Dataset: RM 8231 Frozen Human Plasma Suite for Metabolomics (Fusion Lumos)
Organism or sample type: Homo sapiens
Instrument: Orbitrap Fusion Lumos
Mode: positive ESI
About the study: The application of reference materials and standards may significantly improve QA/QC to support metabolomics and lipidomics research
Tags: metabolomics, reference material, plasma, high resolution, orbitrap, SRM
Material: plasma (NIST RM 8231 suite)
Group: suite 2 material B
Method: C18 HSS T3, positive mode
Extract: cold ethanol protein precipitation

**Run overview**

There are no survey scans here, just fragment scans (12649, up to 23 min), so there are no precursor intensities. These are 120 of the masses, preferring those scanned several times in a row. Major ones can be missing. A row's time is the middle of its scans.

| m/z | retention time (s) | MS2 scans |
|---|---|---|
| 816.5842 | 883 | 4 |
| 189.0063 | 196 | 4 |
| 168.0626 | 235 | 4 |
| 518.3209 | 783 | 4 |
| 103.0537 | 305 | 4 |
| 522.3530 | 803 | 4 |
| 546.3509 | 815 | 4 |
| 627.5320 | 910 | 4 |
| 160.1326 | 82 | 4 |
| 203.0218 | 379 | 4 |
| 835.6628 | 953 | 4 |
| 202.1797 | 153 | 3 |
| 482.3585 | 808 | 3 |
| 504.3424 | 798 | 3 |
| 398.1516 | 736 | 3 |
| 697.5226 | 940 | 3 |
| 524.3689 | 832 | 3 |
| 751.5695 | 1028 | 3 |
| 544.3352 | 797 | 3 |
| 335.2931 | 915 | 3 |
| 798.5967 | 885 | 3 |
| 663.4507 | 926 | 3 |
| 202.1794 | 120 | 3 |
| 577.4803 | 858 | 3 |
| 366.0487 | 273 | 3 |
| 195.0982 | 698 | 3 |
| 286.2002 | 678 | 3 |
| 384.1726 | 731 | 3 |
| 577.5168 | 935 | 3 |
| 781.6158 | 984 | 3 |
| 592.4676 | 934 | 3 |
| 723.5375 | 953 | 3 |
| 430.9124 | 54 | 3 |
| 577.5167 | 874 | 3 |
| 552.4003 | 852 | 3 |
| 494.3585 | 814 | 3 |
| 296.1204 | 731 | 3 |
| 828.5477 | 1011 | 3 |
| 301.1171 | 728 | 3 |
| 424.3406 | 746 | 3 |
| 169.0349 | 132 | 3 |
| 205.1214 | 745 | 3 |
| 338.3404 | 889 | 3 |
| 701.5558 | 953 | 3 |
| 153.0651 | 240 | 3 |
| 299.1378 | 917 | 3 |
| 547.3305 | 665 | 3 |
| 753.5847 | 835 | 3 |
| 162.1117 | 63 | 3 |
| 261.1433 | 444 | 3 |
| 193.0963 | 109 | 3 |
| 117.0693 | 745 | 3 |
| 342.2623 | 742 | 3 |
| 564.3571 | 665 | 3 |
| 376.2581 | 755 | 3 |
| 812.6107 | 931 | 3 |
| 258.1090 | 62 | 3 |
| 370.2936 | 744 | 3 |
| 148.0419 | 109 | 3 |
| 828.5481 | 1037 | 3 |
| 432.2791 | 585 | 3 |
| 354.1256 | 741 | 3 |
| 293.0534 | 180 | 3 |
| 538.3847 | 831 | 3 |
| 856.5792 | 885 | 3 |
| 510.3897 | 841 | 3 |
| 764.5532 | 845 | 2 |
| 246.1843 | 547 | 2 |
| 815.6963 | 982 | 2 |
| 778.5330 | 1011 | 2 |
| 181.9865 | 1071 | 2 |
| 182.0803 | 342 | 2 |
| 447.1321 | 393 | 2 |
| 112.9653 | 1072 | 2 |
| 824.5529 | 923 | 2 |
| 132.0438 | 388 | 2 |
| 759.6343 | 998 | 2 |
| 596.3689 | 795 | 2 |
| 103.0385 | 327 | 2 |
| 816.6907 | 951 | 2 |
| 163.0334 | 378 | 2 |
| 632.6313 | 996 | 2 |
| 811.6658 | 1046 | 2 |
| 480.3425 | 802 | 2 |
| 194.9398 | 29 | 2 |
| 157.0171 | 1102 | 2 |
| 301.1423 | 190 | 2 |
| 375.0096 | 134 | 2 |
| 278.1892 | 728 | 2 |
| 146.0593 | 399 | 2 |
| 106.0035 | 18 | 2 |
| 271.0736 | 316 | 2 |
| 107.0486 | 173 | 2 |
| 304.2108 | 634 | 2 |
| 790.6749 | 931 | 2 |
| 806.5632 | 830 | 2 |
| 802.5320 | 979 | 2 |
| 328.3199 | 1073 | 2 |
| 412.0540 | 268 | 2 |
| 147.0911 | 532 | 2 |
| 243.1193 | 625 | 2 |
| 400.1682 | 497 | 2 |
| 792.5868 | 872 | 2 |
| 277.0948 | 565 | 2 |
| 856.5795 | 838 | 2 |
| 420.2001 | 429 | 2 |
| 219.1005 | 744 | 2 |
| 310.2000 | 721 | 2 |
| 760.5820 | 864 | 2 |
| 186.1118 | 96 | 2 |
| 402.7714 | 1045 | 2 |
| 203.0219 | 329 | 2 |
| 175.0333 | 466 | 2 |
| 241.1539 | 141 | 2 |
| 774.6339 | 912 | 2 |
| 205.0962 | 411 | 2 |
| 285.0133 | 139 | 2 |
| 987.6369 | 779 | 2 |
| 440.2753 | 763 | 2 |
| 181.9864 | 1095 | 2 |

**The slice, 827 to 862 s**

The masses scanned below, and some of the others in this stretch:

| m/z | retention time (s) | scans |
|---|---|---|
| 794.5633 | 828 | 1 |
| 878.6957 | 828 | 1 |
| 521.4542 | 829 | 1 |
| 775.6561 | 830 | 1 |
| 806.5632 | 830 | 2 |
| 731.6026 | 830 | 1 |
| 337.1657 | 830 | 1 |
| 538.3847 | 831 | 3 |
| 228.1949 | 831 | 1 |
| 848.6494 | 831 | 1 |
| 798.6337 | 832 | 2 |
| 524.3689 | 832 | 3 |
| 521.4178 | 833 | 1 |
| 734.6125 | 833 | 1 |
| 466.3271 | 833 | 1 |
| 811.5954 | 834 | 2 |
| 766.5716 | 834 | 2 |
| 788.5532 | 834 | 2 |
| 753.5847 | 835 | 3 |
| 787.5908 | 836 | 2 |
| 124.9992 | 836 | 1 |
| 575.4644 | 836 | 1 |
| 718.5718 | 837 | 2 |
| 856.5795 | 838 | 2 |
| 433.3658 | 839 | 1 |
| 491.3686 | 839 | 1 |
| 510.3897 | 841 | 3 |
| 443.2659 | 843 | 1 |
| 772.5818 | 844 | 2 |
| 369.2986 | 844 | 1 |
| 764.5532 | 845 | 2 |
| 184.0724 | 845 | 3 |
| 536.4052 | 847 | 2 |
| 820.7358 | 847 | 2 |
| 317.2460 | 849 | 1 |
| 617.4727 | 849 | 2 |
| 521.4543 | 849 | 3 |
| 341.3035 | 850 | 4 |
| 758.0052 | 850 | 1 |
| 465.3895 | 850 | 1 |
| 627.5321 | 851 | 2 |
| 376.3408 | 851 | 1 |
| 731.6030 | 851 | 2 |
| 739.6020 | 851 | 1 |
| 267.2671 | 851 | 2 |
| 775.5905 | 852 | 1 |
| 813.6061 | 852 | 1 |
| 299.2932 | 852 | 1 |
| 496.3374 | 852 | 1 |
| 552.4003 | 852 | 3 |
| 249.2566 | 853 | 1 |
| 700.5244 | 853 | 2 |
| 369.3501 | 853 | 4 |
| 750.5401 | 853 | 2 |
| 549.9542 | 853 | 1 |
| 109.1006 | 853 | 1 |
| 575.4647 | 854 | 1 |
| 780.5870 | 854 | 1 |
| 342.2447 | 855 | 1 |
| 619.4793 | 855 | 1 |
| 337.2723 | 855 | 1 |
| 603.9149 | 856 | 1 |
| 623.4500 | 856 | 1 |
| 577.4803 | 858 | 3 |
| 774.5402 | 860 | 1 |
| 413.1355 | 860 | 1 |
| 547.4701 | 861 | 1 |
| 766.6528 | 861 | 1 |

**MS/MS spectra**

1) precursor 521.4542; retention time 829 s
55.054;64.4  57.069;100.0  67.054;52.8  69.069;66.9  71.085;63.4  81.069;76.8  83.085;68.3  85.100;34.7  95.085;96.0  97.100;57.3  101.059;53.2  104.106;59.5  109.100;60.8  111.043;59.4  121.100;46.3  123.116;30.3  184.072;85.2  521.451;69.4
Low-mass fragments fit 95.085 C7H11+, 83.085 C6H11+, 81.069 C6H9+, 69.069 C5H9+, 57.069 C4H9+. No confident formula. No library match.

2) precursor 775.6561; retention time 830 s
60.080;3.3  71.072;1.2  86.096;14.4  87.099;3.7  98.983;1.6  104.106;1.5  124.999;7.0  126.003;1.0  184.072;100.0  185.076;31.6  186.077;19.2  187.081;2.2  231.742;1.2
Best ion formula, uncertain: C44H90N2O6P+. The selected precursor is its M+2 isotope peak. Confidence 0.52.

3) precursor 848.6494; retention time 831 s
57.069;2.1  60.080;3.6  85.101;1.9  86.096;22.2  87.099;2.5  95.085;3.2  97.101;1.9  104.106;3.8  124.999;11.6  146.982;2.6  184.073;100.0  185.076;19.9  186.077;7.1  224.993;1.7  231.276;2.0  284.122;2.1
Likely formula C50H90NO7P ([M+H]+, ion C50H91NO7P+). Confidence 0.86.

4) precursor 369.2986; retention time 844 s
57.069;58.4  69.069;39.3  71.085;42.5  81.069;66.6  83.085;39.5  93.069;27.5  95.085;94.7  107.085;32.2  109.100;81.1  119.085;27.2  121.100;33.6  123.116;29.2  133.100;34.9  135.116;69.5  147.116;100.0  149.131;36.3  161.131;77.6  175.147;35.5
The ion is C22H41O4+. Confidence 0.95.

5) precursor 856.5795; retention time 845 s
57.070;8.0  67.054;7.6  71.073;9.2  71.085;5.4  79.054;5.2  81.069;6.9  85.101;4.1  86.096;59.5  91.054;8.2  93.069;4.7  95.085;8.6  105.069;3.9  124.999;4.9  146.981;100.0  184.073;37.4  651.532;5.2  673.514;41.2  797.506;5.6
Likely formula C48H84NO8P ([M+Na]+, ion C48H84NNaO8P+). Confidence 0.90. Class: Glycerophospholipids.

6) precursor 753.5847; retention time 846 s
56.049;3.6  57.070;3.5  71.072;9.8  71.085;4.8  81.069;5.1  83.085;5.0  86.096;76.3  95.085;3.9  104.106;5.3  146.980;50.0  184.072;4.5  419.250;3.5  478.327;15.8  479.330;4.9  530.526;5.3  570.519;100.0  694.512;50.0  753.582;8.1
Lipid SM 36:1;O2 (C41H83N2O6P, [M+Na]+); chains and positions are not fixed. Confidence 0.90.

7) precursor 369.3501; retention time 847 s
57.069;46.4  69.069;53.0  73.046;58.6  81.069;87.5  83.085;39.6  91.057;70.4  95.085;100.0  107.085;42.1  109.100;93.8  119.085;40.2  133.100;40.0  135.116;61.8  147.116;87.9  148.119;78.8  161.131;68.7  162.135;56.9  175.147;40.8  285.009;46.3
The ion is C27H45+. Confidence 1.00. Class: Steroids and steroid derivatives.

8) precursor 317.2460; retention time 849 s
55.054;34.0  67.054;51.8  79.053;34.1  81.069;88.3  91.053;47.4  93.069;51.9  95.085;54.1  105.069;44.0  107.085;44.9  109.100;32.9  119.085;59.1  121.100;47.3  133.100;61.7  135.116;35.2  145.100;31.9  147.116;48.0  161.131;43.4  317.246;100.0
The ion is C21H33O2+. Confidence 1.00.

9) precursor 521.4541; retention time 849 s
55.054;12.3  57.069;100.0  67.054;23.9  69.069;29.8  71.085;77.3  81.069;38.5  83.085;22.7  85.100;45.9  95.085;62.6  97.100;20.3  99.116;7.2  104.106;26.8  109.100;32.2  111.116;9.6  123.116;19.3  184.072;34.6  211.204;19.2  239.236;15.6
Level 4: C33H61O4+.

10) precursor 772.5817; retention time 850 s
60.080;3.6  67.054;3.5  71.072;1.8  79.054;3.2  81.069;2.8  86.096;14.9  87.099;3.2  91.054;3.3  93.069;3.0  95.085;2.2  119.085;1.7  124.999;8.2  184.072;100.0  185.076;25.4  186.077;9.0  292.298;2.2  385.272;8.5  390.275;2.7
The ion is C43H83NO8P+. Confidence 0.99. Class: Glycerophospholipids.

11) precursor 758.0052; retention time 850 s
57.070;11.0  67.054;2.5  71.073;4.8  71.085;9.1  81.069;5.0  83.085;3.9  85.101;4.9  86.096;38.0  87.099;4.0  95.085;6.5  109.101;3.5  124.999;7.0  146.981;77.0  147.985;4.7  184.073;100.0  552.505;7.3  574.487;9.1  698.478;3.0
Low-mass fragments fit 95.085 C7H11+, 86.096 C5H12N+, 81.069 C6H9+, 71.085 C5H11+, 57.070 C4H9+. No confident formula. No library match.

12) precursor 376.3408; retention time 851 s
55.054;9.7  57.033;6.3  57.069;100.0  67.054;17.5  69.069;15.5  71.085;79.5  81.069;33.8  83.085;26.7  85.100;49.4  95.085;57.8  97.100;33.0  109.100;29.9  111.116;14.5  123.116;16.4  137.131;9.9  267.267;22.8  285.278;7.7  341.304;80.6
Neutral losses: H2O + NH3 to 341.304. Tentatively the lipid MG 18:0 (C21H42O4, [M+NH4]+). Confidence 0.52.

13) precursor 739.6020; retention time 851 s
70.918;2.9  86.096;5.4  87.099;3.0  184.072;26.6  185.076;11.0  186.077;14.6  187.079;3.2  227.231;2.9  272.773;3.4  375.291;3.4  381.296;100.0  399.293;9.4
Elutes with scan 12, and the two masses fit one molecule, C21H42O4, as [M+NH4]+ there and [2M+Na]+ here. The ion is then C42H84NaO8+.

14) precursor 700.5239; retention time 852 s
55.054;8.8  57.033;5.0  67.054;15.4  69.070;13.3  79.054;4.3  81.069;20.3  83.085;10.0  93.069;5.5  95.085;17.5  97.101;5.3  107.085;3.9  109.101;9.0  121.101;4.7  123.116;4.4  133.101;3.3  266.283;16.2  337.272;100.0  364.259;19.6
The ion is C39H75NO7P+. Confidence 1.00. Class: Glycerophospholipids.

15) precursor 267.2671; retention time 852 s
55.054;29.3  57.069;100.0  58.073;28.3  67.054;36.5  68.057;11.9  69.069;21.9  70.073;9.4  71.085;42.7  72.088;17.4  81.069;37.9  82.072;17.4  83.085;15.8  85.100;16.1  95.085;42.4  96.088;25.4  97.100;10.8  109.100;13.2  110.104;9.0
The ion is C18H35O+. Confidence 1.00. Class: Fatty Acyls.

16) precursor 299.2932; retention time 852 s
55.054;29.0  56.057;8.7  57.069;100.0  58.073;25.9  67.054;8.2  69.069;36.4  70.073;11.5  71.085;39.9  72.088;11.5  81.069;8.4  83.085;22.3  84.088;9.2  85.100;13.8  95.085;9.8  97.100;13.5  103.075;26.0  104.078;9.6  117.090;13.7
Likely formula C19H38O2 ([M+H]+, ion C19H39O2+). Confidence 1.00. Class: Fatty Acyls.

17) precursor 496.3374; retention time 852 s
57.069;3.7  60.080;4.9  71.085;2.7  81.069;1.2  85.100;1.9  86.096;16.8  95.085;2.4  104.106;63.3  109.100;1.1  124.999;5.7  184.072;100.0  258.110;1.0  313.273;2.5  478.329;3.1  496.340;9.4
LPC 16:0, C24H50NO7P, [M+H]+; lysophosphatidylcholine by its class-specific fragments.

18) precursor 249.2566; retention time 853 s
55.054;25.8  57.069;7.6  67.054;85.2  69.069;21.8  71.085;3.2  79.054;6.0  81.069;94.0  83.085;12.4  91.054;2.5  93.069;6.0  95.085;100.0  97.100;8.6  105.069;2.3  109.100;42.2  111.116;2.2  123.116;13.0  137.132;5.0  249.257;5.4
The ion is C18H33+. Confidence 1.00.

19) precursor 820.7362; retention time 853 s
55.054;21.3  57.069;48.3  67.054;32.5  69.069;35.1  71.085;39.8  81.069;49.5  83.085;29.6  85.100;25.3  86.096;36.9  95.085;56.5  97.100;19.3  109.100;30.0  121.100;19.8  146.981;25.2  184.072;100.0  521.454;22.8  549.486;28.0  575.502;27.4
Precursor ion composition C51H98NO6+; no structure assigned.

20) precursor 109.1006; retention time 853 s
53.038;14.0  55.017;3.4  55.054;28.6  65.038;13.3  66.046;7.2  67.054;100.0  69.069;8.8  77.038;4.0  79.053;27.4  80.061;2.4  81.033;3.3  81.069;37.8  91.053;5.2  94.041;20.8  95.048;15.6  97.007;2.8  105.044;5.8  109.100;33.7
The ion is C8H13+. Confidence 1.00.

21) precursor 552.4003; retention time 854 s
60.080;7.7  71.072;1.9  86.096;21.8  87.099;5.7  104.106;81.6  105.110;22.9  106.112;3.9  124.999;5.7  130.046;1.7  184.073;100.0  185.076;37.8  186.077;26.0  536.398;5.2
LPC 20:0, C28H58NO7P, [M+H]+; lysophosphatidylcholine by its class-specific fragments.

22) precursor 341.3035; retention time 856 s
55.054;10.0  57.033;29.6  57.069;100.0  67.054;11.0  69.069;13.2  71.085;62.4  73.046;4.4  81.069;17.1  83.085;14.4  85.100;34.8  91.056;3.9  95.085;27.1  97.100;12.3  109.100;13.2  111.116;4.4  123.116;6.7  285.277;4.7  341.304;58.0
The ion is C21H41O3+. Confidence 1.00. Class: Glycerolipids. May be an in-source fragment.

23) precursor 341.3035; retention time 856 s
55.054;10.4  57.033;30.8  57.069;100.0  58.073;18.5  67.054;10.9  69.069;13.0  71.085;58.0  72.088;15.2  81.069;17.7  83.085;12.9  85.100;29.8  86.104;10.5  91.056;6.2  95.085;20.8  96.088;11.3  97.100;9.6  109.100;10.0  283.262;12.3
The ion is C21H41O3+. Confidence 1.00. Class: Glycerolipids. May be an in-source fragment.

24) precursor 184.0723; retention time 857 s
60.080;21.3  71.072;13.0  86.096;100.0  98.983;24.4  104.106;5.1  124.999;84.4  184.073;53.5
The ion is C5H15NO4P+. May be an in-source fragment. Confidence 1.00.

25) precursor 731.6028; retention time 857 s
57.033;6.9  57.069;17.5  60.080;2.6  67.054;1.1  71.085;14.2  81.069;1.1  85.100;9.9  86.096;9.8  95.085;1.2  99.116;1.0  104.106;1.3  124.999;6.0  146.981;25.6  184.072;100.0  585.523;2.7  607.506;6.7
The ion is C41H84N2O6P+. Confidence 1.00. Class: Sphingolipids.

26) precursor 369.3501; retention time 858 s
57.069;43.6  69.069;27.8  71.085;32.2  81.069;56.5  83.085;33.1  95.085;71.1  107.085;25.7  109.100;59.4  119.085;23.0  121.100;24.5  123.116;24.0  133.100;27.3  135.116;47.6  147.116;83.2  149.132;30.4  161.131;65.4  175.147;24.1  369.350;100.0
The ion is C27H45+. Confidence 1.00. Class: Steroids and steroid derivatives.

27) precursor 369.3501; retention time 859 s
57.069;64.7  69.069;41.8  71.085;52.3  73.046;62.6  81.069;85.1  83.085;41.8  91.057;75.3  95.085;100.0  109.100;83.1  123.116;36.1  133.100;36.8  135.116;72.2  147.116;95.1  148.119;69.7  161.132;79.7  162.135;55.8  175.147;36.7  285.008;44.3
The ion is C27H45+. Confidence 1.00. Class: Steroids and steroid derivatives.

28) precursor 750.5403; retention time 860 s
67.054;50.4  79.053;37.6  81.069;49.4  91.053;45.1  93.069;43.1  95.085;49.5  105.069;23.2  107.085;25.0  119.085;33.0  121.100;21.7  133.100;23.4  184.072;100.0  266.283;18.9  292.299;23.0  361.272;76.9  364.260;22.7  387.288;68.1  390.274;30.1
The ion is C43H77NO7P+. Confidence 0.95. Class: Glycerophospholipids.

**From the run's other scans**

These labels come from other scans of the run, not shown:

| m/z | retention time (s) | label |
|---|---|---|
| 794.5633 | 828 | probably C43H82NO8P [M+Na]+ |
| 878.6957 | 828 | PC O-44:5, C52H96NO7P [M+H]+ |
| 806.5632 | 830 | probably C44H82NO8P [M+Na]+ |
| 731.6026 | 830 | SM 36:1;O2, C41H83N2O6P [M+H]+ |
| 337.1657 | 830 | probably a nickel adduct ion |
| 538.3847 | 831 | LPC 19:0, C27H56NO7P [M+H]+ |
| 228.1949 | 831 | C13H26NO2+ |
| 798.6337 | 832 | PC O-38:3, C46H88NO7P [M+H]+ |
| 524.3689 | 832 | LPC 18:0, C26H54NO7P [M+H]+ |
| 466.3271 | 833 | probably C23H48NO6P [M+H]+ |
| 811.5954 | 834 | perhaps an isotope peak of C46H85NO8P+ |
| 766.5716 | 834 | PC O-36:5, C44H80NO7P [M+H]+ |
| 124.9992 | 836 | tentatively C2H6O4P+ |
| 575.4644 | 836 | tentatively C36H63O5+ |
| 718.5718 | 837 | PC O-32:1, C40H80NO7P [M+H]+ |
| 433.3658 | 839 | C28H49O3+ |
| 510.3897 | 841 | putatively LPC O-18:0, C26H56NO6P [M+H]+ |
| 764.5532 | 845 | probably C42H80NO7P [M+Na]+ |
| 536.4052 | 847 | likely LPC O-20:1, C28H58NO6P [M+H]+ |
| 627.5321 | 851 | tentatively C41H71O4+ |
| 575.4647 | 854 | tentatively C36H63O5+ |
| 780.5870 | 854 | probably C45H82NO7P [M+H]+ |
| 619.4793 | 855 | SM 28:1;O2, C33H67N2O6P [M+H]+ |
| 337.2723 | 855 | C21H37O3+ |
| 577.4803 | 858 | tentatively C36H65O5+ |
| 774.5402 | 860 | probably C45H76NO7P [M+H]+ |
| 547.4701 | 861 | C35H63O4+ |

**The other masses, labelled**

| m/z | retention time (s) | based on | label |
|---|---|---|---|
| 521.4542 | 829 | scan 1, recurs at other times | unassigned (perhaps background, or a peak's tail) |
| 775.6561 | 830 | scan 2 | perhaps an isotope peak of C44H90N2O6P+ |
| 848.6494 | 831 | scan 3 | probably C50H90NO7P [M+H]+ |
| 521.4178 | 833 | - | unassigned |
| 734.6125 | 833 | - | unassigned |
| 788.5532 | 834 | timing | probably [M+Na]+ of the molecule that gives 766.5716 (PC O-36:5) |
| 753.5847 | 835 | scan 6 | SM 36:1;O2, C41H83N2O6P [M+Na]+ |
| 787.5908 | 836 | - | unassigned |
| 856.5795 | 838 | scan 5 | probably C48H84NO8P [M+Na]+ |
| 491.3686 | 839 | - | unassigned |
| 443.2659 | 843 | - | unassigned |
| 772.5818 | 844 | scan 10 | C43H83NO8P+ |
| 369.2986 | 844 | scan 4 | C22H41O4+ |
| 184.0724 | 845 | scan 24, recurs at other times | C5H15NO4P+ (perhaps background, or a peak's tail) |
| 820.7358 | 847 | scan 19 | C51H98NO6+ |
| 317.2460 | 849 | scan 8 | C21H33O2+ |
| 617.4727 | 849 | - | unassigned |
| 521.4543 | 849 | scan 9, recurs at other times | C33H61O4+ (perhaps background, or a peak's tail) |
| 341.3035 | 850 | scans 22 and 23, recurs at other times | C21H41O3+ (perhaps background, or a peak's tail) |
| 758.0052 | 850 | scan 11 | unassigned |
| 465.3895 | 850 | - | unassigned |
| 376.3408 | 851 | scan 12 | tentatively MG 18:0, C21H42O4 [M+NH4]+ |
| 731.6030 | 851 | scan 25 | C41H84N2O6P+ |
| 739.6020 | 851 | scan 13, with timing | probably [2M+Na]+ of the molecule that gives 376.3408 (tentatively MG 18:0) |
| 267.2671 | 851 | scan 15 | C18H35O+ |
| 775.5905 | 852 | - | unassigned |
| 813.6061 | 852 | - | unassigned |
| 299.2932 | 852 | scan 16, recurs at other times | probably C19H38O2 [M+H]+ (perhaps background, or a peak's tail) |
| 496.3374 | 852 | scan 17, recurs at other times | LPC 16:0, C24H50NO7P [M+H]+ (perhaps background, or a peak's tail) |
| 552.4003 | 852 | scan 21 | LPC 20:0, C28H58NO7P [M+H]+ |
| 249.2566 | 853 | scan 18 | C18H33+ |
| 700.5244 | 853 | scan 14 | C39H75NO7P+ |
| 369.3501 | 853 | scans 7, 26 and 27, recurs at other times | C27H45+ (perhaps background, or a peak's tail) |
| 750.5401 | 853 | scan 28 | C43H77NO7P+ |
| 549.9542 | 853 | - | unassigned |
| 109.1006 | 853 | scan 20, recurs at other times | C8H13+ (perhaps background, or a peak's tail) |
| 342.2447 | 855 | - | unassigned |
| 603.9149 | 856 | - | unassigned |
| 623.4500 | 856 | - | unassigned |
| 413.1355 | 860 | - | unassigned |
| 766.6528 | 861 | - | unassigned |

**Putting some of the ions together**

- At 834 s, 2 masses probably come from one molecule, PC O-36:5 (C44H80NO7P): 766.5716 [M+H]+ and 788.5532 [M+Na]+.
- At 851 s, 2 masses probably come from one molecule, tentatively MG 18:0 (C21H42O4): 376.3408 [M+NH4]+ and 739.6020 [2M+Na]+.